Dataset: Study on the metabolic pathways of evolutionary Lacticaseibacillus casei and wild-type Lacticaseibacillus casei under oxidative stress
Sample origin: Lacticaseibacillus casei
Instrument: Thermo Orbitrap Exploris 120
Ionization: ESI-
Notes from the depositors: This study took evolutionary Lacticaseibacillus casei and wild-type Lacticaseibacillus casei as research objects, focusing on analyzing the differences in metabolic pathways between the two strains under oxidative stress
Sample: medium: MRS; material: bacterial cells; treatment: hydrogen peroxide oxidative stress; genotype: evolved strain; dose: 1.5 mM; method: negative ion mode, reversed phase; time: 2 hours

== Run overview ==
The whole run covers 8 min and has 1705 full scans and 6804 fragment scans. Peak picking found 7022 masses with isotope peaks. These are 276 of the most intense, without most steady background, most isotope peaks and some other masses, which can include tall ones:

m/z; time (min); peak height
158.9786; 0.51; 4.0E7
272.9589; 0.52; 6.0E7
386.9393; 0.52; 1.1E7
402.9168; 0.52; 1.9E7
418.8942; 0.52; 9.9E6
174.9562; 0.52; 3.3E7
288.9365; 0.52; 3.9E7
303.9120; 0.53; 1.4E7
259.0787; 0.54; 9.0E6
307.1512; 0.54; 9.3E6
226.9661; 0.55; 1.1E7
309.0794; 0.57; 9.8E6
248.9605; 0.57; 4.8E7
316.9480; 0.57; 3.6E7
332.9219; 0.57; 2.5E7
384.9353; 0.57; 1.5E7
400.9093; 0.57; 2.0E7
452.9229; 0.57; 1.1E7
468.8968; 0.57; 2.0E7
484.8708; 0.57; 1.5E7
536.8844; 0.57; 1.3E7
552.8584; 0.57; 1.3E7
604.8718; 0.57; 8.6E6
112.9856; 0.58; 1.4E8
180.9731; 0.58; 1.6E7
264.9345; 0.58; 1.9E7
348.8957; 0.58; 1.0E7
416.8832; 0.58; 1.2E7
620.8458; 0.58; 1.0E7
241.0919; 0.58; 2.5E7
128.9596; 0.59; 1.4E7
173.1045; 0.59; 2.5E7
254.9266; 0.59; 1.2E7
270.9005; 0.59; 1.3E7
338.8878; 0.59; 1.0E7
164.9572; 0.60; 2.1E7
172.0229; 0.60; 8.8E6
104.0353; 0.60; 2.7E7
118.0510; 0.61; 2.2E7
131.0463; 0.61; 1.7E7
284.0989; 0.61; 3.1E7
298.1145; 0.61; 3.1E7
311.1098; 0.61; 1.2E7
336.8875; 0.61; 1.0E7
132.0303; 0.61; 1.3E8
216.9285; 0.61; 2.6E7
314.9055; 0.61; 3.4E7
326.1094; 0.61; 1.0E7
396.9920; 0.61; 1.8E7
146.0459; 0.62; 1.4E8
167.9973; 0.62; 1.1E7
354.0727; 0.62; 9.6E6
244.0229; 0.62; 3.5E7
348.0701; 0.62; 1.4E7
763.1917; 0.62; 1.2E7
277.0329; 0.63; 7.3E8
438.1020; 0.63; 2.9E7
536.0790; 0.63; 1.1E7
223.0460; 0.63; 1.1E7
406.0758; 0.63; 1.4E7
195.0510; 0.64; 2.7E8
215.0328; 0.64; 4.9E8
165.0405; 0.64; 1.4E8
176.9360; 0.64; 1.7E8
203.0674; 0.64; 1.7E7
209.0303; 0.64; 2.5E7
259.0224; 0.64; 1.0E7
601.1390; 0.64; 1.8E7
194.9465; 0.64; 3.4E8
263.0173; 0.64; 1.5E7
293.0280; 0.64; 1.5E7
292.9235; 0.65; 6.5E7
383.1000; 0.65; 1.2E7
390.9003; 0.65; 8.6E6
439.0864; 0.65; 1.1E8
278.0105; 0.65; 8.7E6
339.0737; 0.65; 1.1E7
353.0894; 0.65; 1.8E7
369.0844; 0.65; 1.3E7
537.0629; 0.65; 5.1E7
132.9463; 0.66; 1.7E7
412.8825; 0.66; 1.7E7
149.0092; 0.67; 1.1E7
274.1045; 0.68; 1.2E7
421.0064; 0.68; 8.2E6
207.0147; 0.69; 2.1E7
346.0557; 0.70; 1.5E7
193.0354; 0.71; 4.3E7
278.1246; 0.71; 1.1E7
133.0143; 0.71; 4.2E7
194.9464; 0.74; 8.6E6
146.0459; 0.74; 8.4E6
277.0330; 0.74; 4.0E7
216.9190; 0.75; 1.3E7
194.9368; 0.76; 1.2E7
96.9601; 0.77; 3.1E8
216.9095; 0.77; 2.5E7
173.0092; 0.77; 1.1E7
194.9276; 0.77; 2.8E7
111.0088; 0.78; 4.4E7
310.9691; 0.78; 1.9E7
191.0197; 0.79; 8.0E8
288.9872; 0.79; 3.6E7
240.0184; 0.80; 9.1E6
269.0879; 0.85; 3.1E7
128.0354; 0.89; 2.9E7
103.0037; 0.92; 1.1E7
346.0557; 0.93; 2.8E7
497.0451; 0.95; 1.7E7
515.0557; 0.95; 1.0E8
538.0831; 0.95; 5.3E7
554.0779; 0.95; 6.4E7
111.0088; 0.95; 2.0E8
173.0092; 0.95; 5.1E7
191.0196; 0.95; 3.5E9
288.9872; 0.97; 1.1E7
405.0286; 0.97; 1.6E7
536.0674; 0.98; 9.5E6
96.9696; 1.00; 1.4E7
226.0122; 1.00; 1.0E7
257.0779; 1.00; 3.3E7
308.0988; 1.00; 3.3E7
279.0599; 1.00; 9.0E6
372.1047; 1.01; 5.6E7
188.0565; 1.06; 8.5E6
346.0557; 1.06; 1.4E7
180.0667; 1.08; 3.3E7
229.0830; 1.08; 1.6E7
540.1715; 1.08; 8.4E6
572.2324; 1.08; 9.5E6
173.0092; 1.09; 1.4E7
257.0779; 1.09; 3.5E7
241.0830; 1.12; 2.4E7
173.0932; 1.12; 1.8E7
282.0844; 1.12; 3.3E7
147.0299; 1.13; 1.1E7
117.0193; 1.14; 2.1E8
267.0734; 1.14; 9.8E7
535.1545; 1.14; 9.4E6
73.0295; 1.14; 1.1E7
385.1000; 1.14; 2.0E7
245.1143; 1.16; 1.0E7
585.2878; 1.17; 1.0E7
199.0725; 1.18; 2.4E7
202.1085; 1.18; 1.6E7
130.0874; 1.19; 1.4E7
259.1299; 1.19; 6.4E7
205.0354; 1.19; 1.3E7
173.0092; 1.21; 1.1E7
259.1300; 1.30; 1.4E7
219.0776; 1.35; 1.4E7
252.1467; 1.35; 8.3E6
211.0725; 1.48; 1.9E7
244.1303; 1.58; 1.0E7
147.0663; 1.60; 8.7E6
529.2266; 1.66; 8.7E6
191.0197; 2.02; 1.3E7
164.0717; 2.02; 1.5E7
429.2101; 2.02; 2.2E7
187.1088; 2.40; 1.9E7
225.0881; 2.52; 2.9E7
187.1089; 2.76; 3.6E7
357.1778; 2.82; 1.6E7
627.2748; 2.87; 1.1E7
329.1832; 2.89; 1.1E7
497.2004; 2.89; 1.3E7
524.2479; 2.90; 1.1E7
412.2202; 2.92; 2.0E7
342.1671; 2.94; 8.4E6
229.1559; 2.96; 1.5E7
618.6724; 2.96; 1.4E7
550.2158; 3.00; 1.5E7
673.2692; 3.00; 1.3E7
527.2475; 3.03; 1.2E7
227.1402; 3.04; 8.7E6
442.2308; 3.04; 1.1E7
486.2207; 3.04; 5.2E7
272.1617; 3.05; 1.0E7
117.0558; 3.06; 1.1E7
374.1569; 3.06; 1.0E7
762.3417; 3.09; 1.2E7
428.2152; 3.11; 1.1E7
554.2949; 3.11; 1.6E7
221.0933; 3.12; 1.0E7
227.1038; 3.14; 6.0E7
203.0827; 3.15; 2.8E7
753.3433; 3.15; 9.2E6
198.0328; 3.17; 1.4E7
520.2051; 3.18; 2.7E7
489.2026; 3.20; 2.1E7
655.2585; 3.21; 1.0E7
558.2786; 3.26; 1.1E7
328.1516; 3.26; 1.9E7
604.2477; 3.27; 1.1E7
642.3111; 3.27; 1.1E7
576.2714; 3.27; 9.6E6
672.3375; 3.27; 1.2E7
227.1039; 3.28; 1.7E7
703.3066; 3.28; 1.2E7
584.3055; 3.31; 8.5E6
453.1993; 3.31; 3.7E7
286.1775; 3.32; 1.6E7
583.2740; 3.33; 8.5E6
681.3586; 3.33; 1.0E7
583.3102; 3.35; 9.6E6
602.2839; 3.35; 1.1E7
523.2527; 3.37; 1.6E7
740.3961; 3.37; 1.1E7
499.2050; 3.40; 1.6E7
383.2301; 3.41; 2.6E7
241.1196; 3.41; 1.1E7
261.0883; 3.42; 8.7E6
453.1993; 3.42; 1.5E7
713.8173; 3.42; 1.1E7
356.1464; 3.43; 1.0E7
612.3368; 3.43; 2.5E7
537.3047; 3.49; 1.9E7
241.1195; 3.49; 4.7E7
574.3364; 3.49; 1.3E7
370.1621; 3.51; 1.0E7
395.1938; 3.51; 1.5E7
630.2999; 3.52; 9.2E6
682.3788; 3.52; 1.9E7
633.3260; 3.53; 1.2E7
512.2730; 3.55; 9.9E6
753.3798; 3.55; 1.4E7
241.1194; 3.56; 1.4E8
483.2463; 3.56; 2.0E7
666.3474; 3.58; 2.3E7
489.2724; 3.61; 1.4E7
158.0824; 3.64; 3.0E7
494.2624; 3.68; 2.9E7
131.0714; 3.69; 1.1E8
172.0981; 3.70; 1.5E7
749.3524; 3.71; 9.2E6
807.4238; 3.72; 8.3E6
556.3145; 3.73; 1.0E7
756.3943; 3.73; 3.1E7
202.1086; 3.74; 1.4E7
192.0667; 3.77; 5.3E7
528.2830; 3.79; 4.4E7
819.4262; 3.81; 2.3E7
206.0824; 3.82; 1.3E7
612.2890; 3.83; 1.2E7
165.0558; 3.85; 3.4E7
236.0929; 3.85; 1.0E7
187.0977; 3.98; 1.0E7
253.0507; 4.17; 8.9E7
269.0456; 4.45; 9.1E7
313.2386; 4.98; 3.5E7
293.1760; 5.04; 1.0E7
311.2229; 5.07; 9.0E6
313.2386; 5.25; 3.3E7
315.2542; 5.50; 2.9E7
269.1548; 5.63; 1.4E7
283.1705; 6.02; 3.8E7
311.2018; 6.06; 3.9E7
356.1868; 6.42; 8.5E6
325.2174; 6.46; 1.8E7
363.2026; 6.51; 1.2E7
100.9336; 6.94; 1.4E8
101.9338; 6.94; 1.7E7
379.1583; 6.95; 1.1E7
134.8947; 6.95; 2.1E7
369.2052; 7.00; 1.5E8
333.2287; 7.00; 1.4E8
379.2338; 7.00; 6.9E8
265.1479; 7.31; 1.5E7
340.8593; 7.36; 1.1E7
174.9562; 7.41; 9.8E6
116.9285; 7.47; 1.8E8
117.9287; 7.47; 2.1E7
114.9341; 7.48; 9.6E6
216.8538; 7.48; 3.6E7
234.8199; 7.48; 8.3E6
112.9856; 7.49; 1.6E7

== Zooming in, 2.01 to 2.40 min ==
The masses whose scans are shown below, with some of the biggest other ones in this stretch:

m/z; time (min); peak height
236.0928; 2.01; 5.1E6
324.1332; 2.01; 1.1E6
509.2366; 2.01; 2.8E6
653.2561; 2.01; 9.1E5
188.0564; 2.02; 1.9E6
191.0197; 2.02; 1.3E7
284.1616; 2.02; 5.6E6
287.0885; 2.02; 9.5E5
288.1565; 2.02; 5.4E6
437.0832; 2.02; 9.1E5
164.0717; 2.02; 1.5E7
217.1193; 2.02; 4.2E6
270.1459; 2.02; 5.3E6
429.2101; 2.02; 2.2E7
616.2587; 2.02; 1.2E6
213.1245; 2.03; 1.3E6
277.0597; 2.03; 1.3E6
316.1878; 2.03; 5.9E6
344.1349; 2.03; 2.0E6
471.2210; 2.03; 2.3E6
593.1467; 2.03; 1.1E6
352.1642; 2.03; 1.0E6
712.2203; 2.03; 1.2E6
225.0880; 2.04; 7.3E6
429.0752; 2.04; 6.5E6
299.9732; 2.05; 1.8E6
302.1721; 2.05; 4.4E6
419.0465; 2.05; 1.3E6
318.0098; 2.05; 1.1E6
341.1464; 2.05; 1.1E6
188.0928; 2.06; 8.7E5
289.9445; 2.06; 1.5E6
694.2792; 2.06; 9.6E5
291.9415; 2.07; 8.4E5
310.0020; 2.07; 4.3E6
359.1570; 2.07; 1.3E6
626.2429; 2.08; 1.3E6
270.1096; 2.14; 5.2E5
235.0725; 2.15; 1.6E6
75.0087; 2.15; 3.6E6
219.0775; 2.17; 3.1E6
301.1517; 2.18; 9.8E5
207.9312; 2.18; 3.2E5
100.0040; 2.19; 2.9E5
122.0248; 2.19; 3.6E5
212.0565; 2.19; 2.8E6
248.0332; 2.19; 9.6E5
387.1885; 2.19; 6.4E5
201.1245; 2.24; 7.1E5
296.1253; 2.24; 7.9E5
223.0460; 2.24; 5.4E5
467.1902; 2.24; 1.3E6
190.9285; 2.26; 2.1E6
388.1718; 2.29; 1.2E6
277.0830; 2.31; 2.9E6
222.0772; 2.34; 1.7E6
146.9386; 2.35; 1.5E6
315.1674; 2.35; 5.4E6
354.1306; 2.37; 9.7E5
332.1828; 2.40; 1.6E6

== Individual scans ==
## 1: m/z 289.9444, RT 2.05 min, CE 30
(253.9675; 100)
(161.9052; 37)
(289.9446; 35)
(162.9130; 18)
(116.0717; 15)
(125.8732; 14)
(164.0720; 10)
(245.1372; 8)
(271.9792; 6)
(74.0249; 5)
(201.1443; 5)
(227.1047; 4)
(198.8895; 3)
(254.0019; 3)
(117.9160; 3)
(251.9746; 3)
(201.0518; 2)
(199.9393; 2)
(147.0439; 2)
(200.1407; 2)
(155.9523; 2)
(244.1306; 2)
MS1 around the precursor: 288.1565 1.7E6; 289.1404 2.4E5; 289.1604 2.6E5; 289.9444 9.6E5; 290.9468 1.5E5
Likely inorganic or metal-containing ion.

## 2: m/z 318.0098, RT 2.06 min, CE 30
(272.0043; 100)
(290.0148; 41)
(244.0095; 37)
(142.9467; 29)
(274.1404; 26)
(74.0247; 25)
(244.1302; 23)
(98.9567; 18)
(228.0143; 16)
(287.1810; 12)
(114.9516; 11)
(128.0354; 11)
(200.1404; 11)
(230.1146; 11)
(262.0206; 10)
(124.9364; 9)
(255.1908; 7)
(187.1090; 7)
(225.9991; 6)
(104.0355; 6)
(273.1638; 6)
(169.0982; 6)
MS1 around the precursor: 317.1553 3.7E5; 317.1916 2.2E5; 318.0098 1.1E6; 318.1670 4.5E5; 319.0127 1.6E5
Tentative formulas, best first: C10H8NO11-, score 0.58. Assuming C10H8NO11-: assigned product ions: 290.0148 C9H8NO10-, 272.0043 C9H6NO9-, 262.0206 C8H8NO9-, 244.0095 C8H6NO8-, 228.0143 C8H6NO7-, 74.0247 C2H4NO2-. Precursor loses CO to 290.0148, CH2O2 to 272.0043, C2H2O3 to 244.0095.

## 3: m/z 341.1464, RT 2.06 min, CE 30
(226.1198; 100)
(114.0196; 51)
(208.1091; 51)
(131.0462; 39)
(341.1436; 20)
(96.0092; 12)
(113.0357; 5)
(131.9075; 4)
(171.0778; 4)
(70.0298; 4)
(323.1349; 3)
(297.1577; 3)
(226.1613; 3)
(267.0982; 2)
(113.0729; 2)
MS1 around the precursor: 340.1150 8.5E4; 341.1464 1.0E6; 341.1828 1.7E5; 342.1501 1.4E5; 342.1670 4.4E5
The ion is C14H21N4O6-.
Fragment ions:
  m/z 341.1436 C14H21N4O6- precursor
  m/z 226.1198 C10H16N3O3-
  m/z 208.1091 C10H14N3O2-
  m/z 131.0462 C4H7N2O3-
  m/z 114.0196 C4H4NO3-
  m/z 113.0357 C4H5N2O2-
  m/z 96.0092 C4H2NO2-

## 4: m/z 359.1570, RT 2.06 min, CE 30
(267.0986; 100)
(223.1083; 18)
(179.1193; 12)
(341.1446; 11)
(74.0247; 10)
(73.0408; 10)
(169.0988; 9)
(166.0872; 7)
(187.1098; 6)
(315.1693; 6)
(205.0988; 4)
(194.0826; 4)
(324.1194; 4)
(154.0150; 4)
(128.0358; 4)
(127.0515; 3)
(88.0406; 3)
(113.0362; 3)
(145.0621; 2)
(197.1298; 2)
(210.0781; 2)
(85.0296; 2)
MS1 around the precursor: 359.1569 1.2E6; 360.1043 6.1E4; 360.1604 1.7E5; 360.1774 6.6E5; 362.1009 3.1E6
Ion C14H23N4O7-, likely [M-H]- of C14H24N4O7; structure open. Likely class: Polypeptides.
Fragment ions:
  m/z 267.0986 C12H15N2O5-
  m/z 223.1083 C11H15N2O3-
  m/z 187.1098 C8H15N2O3-
  m/z 179.1193 C10H15N2O-
  m/z 169.0988 C8H13N2O2-
  m/z 166.0872 C9H12NO2-
  m/z 74.0247 C2H4NO2-
  m/z 73.0408 C2H5N2O-

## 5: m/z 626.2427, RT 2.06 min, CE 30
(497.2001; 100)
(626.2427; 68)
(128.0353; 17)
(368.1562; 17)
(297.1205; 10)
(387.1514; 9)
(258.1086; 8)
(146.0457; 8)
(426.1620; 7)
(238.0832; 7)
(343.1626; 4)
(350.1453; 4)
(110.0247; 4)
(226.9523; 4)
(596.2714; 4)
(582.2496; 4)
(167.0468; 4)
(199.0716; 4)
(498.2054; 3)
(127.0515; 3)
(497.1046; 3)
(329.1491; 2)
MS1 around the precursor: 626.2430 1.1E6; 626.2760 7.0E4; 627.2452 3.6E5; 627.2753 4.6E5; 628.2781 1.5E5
Ion C25H36N7O12-, likely [M-H]- of C25H37N7O12; structure open.
Fragment ions:
  m/z 626.2427 C25H36N7O12- precursor
  m/z 497.2001 C20H29N6O9-
  m/z 368.1562 C14H26NO10-
  m/z 350.1453 C14H24NO9-
  m/z 343.1626 C14H23N4O6-
  m/z 297.1205 C12H17N4O5-
  m/z 238.0832 C10H12N3O4-
  m/z 146.0457 C5H8NO4-
  m/z 128.0353 C5H6NO3-

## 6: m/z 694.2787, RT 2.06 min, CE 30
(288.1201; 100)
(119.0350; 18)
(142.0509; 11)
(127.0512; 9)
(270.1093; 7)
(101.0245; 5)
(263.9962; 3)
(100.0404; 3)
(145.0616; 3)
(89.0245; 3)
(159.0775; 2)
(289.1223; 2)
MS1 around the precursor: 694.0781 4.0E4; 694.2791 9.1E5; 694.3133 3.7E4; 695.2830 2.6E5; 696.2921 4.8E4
Ion C27H44N5O16-, likely [M-H]- of C27H45N5O16; structure open.
Candidates for C27H45N5O16 [M-H]-, with the chance of each:
  (NAG)(NAM)-Aq, CC(=O)NC1C(OC2C(CO)OC(O)C(NC(C)=O)C2OC(C)C(=O)NC(C)C(=O)NC(CCC(=O)O)C(N)=O)OC(CO)C(O)C1O (0.19)
  glucosaminylmuramyl dipeptide, CC(=O)NC(C=O)C(OC(C)C(=O)NC(C)C(=O)NC(CCC(=O)O)C(N)=O)C(OC1OC(CO)C(O)C(O)C1NC(C)=O)C(O)CO (0.08)
  other (0.73)
Fragment ions:
  m/z 288.1201 C11H18N3O6-
  m/z 270.1093 C11H16N3O5-
  m/z 142.0509 C6H8NO3-
  m/z 127.0512 C5H7N2O2-
  m/z 119.0350 C4H7O4-
  m/z 101.0245 C4H5O3-

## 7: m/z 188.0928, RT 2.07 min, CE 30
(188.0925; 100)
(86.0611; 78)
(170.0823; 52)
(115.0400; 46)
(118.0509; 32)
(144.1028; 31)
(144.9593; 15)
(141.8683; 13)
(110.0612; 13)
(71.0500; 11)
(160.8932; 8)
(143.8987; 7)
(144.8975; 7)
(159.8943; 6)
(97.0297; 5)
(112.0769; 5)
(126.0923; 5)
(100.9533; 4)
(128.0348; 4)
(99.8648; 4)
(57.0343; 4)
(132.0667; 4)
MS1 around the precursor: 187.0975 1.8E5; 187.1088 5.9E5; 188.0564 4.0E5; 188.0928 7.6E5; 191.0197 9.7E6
The ion is C8H14NO4-.
Fragment ions:
  m/z 188.0925 C8H14NO4- precursor
  m/z 170.0823 C8H12NO3-
  m/z 144.1028 C7H14NO2-
  m/z 132.0667 C5H10NO3-
  m/z 128.0348 C5H6NO3-
  m/z 126.0923 C7H12NO-
  m/z 118.0509 C4H8NO3-
  m/z 115.0400 C5H7O3-
  m/z 112.0769 C6H10NO-
  m/z 110.0612 C6H8NO-
  m/z 97.0297 C5H5O2-
  m/z 86.0611 C4H8NO-
  m/z 71.0500 C4H7O-
  m/z 57.0343 C3H5O-

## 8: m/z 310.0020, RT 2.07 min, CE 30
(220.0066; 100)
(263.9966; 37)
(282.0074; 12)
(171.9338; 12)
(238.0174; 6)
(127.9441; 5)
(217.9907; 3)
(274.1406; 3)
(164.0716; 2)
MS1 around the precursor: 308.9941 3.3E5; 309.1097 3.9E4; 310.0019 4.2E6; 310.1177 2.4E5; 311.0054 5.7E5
Precursor loses CO to 282.0074, CH2O2 to 263.9966.

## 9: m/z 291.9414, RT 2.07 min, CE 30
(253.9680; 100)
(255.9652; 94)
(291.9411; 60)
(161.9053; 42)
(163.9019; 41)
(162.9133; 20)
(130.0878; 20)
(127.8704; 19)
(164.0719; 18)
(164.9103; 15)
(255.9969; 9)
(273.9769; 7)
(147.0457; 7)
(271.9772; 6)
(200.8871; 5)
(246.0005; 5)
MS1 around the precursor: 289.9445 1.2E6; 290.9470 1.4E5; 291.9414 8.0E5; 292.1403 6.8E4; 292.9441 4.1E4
Likely inorganic or metal-containing ion.

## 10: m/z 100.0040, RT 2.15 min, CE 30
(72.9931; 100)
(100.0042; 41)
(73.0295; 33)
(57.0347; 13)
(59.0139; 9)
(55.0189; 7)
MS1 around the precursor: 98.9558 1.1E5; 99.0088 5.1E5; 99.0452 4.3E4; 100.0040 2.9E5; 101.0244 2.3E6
Ion C3H2NO3-, likely [M-H]- of C3H3NO3; structure open.
Candidates for C3H3NO3 [M-H]-, with the chance of each:
  2-cyano-2-hydroxyacetic acid, N#CC(O)C(=O)O (in silico) (0.15)
  [C-]#[N+]C(O)C(=O)O (in silico) (0.05)
  other (0.80)
Fragment ions:
  m/z 100.0042 C3H2NO3- precursor
  m/z 72.9931 C2HO3-

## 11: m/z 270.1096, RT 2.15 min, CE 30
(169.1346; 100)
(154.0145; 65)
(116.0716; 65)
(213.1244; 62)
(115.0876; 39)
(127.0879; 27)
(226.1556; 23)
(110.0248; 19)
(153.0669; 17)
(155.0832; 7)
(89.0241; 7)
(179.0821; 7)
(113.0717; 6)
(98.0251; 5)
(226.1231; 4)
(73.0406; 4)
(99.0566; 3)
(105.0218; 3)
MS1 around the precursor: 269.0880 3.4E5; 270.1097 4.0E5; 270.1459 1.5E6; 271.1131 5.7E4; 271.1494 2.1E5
Tentative composition C11H16N3O5-. The spectrum may be mixed.
Fragment ions:
  m/z 179.0821 C9H11N2O2-
  m/z 155.0832 C7H11N2O2-
  m/z 154.0145 C6H4NO4-
  m/z 153.0669 C7H9N2O2-
  m/z 127.0879 C6H11N2O-
  m/z 116.0716 C5H10NO2-
  m/z 115.0876 C5H11N2O-
  m/z 113.0717 C5H9N2O-
  m/z 110.0248 C5H4NO2-
  m/z 98.0251 C4H4NO2-
  m/z 89.0241 C3H5O3-
  m/z 73.0406 C2H5N2O-

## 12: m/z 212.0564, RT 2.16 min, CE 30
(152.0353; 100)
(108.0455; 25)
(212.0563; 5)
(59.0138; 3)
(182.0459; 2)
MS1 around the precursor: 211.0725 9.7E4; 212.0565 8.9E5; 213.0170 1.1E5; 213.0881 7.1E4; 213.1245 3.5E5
The ion is C9H10NO5-.
Fragment ions:
  m/z 212.0563 C9H10NO5- precursor
  m/z 152.0353 C7H6NO3-
  m/z 108.0455 C6H6NO-

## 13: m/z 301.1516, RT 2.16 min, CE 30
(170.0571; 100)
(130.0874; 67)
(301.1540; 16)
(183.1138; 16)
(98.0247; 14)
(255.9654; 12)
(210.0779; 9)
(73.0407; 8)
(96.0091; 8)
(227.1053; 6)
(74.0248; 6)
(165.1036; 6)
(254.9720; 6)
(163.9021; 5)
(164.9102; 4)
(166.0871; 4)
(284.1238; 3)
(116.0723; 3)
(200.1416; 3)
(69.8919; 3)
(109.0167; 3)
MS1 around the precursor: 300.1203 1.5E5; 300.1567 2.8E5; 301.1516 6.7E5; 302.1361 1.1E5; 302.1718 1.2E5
The ion is C12H21N4O5-.
Fragment ions:
  m/z 301.1540 C12H21N4O5- precursor
  m/z 210.0779 C10H12NO4-
  m/z 183.1138 C9H15N2O2-
  m/z 170.0571 C6H8N3O3-
  m/z 166.0871 C9H12NO2-
  m/z 165.1036 C9H13N2O-
  m/z 130.0874 C6H12NO2-
  m/z 98.0247 C4H4NO2-
  m/z 96.0091 C4H2NO2-
  m/z 74.0248 C2H4NO2-
  m/z 73.0407 C2H5N2O-

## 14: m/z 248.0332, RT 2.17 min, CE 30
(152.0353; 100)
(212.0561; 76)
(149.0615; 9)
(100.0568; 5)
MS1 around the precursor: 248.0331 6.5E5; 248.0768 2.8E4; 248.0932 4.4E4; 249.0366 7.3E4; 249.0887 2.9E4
The ion is C9H11ClNO5-.
Fragment ions:
  m/z 212.0561 C9H10NO5-
  m/z 152.0353 C7H6NO3-
  m/z 149.0615 C9H9O2-

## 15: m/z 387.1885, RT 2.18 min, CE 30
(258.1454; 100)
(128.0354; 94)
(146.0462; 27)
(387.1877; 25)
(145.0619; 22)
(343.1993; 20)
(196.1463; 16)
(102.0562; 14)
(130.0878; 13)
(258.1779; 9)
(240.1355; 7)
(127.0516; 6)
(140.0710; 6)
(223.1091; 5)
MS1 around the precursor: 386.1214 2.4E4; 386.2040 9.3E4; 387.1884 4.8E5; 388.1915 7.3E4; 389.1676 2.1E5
The ion is C16H27N4O7-. Likely class: Polypeptides.
Fragment ions:
  m/z 387.1877 C16H27N4O7- precursor
  m/z 343.1993 C15H27N4O5-
  m/z 258.1454 C11H20N3O4-
  m/z 240.1355 C11H18N3O3-
  m/z 223.1091 C11H15N2O3-
  m/z 196.1463 C10H18N3O-
  m/z 146.0462 C5H8NO4-
  m/z 145.0619 C5H9N2O3-
  m/z 140.0710 C7H10NO2-
  m/z 130.0878 C6H12NO2-
  m/z 128.0354 C5H6NO3-
  m/z 127.0516 C5H7N2O2-
  m/z 102.0562 C4H8NO2-

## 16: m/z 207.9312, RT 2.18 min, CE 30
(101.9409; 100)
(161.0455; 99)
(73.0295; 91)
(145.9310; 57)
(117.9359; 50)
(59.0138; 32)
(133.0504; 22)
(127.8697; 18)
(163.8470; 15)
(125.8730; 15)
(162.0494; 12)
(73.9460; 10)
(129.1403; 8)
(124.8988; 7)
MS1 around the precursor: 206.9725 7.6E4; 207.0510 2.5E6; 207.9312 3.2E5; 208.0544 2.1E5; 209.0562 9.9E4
Likely inorganic or metal-containing ion.

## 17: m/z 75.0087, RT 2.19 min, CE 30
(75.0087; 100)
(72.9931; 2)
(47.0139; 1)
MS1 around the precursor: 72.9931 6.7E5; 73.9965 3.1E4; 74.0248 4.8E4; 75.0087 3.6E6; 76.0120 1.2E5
The ion is C2H3O3-. Possibly formed in the source.

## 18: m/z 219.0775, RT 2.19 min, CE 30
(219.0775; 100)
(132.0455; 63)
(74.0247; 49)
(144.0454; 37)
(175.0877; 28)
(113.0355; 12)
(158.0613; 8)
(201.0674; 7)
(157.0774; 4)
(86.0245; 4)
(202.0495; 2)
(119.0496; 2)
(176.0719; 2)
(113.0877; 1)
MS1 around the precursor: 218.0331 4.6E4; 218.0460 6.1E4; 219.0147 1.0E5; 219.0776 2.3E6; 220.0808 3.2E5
The ion is C11H11N2O3-. Likely class: Indoles and derivatives.
Fragment ions:
  m/z 219.0775 C11H11N2O3- precursor
  m/z 201.0674 C11H9N2O2-
  m/z 175.0877 C10H11N2O-
  m/z 158.0613 C10H8NO-
  m/z 157.0774 C10H9N2-
  m/z 144.0454 C9H6NO-
  m/z 132.0455 C8H6NO-
  m/z 113.0355 C4H5N2O2-
  m/z 86.0245 C3H4NO2-
  m/z 74.0247 C2H4NO2-

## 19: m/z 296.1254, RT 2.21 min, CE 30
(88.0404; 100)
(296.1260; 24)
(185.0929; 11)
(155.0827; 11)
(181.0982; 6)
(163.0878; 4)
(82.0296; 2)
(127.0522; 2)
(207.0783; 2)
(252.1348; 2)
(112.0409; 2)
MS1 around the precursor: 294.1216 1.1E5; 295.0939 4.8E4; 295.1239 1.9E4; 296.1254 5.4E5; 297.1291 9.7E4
Ion C13H18N3O5-, likely [M-H]- of C13H19N3O5; structure open.
Candidates for C13H19N3O5 [M-H]-, with the chance of each:
  CC(NC(=O)C1CCCN1C(=O)C1CCC(=O)N1)C(=O)O (in silico) (0.16)
  other (0.84)
Fragment ions:
  m/z 296.1260 C13H18N3O5- precursor
  m/z 185.0929 C8H13N2O3-
  m/z 181.0982 C9H13N2O2-
  m/z 163.0878 C9H11N2O-
  m/z 155.0827 C7H11N2O2-
  m/z 88.0404 C3H6NO2-

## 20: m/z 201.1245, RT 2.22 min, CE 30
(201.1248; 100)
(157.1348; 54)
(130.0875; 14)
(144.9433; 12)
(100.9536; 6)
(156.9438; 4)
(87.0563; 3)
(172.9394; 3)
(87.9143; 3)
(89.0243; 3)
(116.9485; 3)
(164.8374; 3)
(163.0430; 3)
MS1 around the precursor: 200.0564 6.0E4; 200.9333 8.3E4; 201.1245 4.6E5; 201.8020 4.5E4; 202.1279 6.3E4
Ion C9H17N2O3-, likely [M-H]- of C9H18N2O3; structure open. Likely class: Carboxylic acids and derivatives. This scan alone may not settle the call.
Candidates for C9H18N2O3 [M-H]-, with the chance of each:
  Ala-Ile, CCC(C)C(NC(=O)C(C)N)C(=O)O (0.12)
  Ala-Leu, CC(C)CC(NC(=O)C(C)N)C(=O)O (0.10)
  other (0.78)
Fragment ions:
  m/z 201.1248 C9H17N2O3- precursor
  m/z 157.1348 C8H17N2O-
  m/z 130.0875 C6H12NO2-
  m/z 89.0243 C3H5O3-
  m/z 87.0563 C3H7N2O-

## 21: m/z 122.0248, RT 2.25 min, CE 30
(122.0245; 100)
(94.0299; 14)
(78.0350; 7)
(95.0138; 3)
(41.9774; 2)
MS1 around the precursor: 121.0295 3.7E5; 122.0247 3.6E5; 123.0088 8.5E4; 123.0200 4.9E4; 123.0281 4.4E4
Ion C6H4NO2-, likely [M-H]- of C6H5NO2; structure open.
Candidates for C6H5NO2 [M-H]-, with the chance of each:
  O=C1C=CC(=NO)C=C1 (0.24)
  2-hydroxy-4-iminocyclohexa-2,5-dien-1-one, N=C1C=CC(=O)C(O)=C1 (0.09)
  nicotinic acid, O=C(O)c1cccnc1 (0.06)
  5-iminocyclohex-2-ene-1,4-dione, N=C1CC(=O)C=CC1=O (0.03)
  other (0.58)
Fragment ions:
  m/z 122.0245 C6H4NO2- precursor
  m/z 95.0138 C5H3O2-
  m/z 94.0299 C5H4NO-
  m/z 78.0350 C5H4N-

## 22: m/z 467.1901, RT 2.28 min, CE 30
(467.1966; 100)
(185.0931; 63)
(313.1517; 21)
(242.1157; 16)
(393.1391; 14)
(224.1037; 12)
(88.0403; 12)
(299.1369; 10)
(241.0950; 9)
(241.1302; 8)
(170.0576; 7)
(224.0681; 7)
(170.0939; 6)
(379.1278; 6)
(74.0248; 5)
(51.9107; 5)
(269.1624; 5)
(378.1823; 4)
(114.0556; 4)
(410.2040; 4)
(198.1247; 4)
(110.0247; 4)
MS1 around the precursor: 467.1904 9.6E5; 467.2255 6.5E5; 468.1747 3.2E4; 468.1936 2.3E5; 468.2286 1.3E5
Tentative formulas, best first: C19H27N6O8-, score 0.40. Small ions: 170.0939 C7H12N3O2-, 170.0576 C6H8N3O3-, 114.0556 C5H8NO2-, 110.0247 C5H4NO2-, 88.0403 C3H6NO2-, 74.0248 C2H4NO2-.

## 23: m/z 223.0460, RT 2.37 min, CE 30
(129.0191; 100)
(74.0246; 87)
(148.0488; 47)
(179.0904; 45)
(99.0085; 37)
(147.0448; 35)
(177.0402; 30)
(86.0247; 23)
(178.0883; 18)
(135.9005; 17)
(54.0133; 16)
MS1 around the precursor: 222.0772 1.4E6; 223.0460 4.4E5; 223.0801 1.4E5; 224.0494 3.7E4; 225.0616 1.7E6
The ion is C7H11O8-. Some main peaks are unassigned, so the spectrum may be mixed.

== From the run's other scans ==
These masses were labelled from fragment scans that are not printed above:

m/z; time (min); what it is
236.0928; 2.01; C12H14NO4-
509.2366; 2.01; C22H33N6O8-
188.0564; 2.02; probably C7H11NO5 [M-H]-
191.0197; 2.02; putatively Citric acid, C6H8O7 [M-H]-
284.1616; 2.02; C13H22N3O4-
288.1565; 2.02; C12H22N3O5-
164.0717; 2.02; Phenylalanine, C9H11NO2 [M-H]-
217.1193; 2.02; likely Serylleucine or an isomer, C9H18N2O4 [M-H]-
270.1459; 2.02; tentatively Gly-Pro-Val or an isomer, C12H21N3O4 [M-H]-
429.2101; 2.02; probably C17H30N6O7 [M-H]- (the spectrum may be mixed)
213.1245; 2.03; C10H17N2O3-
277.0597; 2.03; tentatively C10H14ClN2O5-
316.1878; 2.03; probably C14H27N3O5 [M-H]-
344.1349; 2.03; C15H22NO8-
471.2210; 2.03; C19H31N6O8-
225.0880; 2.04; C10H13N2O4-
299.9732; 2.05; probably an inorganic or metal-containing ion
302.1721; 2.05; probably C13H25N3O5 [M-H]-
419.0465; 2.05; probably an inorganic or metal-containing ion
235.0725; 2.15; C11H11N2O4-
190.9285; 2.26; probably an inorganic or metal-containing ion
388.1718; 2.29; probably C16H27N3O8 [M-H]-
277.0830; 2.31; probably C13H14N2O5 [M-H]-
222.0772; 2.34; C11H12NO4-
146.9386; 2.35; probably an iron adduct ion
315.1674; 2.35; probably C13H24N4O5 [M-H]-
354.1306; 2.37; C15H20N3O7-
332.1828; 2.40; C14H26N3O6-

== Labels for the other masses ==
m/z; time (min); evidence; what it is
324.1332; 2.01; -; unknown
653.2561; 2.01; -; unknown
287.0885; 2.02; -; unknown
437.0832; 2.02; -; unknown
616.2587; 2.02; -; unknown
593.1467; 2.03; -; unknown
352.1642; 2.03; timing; probably [M+Cl]- of the molecule that gives 316.1878 (C14H27N3O5)
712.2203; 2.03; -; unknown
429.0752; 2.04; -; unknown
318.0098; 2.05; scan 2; unknown
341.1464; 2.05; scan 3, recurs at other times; C14H21N4O6- (perhaps background, or a peak's tail)
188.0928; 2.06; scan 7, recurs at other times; C8H14NO4- (perhaps background, or a peak's tail)
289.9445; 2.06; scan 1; probably an inorganic or metal-containing ion
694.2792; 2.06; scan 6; probably C27H45N5O16 [M-H]-
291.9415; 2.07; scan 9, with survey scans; probably an isotope peak of 289.9445
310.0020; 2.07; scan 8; unknown
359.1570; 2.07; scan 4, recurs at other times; probably C14H24N4O7 [M-H]- (perhaps background, or a peak's tail)
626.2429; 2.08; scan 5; probably C25H37N7O12 [M-H]-
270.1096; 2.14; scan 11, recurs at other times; tentatively C11H16N3O5- (the spectrum may be mixed) (perhaps background, or a peak's tail)
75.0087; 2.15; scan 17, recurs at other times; probably C2H3O3- (perhaps background, or a peak's tail)
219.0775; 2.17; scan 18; C11H11N2O3-
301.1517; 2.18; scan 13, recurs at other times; C12H21N4O5- (perhaps background, or a peak's tail)
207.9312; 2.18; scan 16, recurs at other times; probably an inorganic or metal-containing ion (perhaps background, or a peak's tail)
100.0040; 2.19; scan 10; probably C3H3NO3 [M-H]-
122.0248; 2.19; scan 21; probably C6H5NO2 [M-H]-
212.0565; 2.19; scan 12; C9H10NO5-
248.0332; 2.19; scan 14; C9H11ClNO5-
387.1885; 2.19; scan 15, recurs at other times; C16H27N4O7- (perhaps background, or a peak's tail)
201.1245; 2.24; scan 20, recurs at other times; probably C9H18N2O3 [M-H]- (perhaps background, or a peak's tail)
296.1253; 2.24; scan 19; probably C13H19N3O5 [M-H]-
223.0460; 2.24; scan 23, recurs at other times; probably C7H11O8- (the spectrum may be mixed) (perhaps background, or a peak's tail)
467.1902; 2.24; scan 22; unknown

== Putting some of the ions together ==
- At 2.03 min, 2 masses probably come from one molecule, C14H27N3O5: 316.1878 [M-H]- and 352.1642 [M+Cl]-.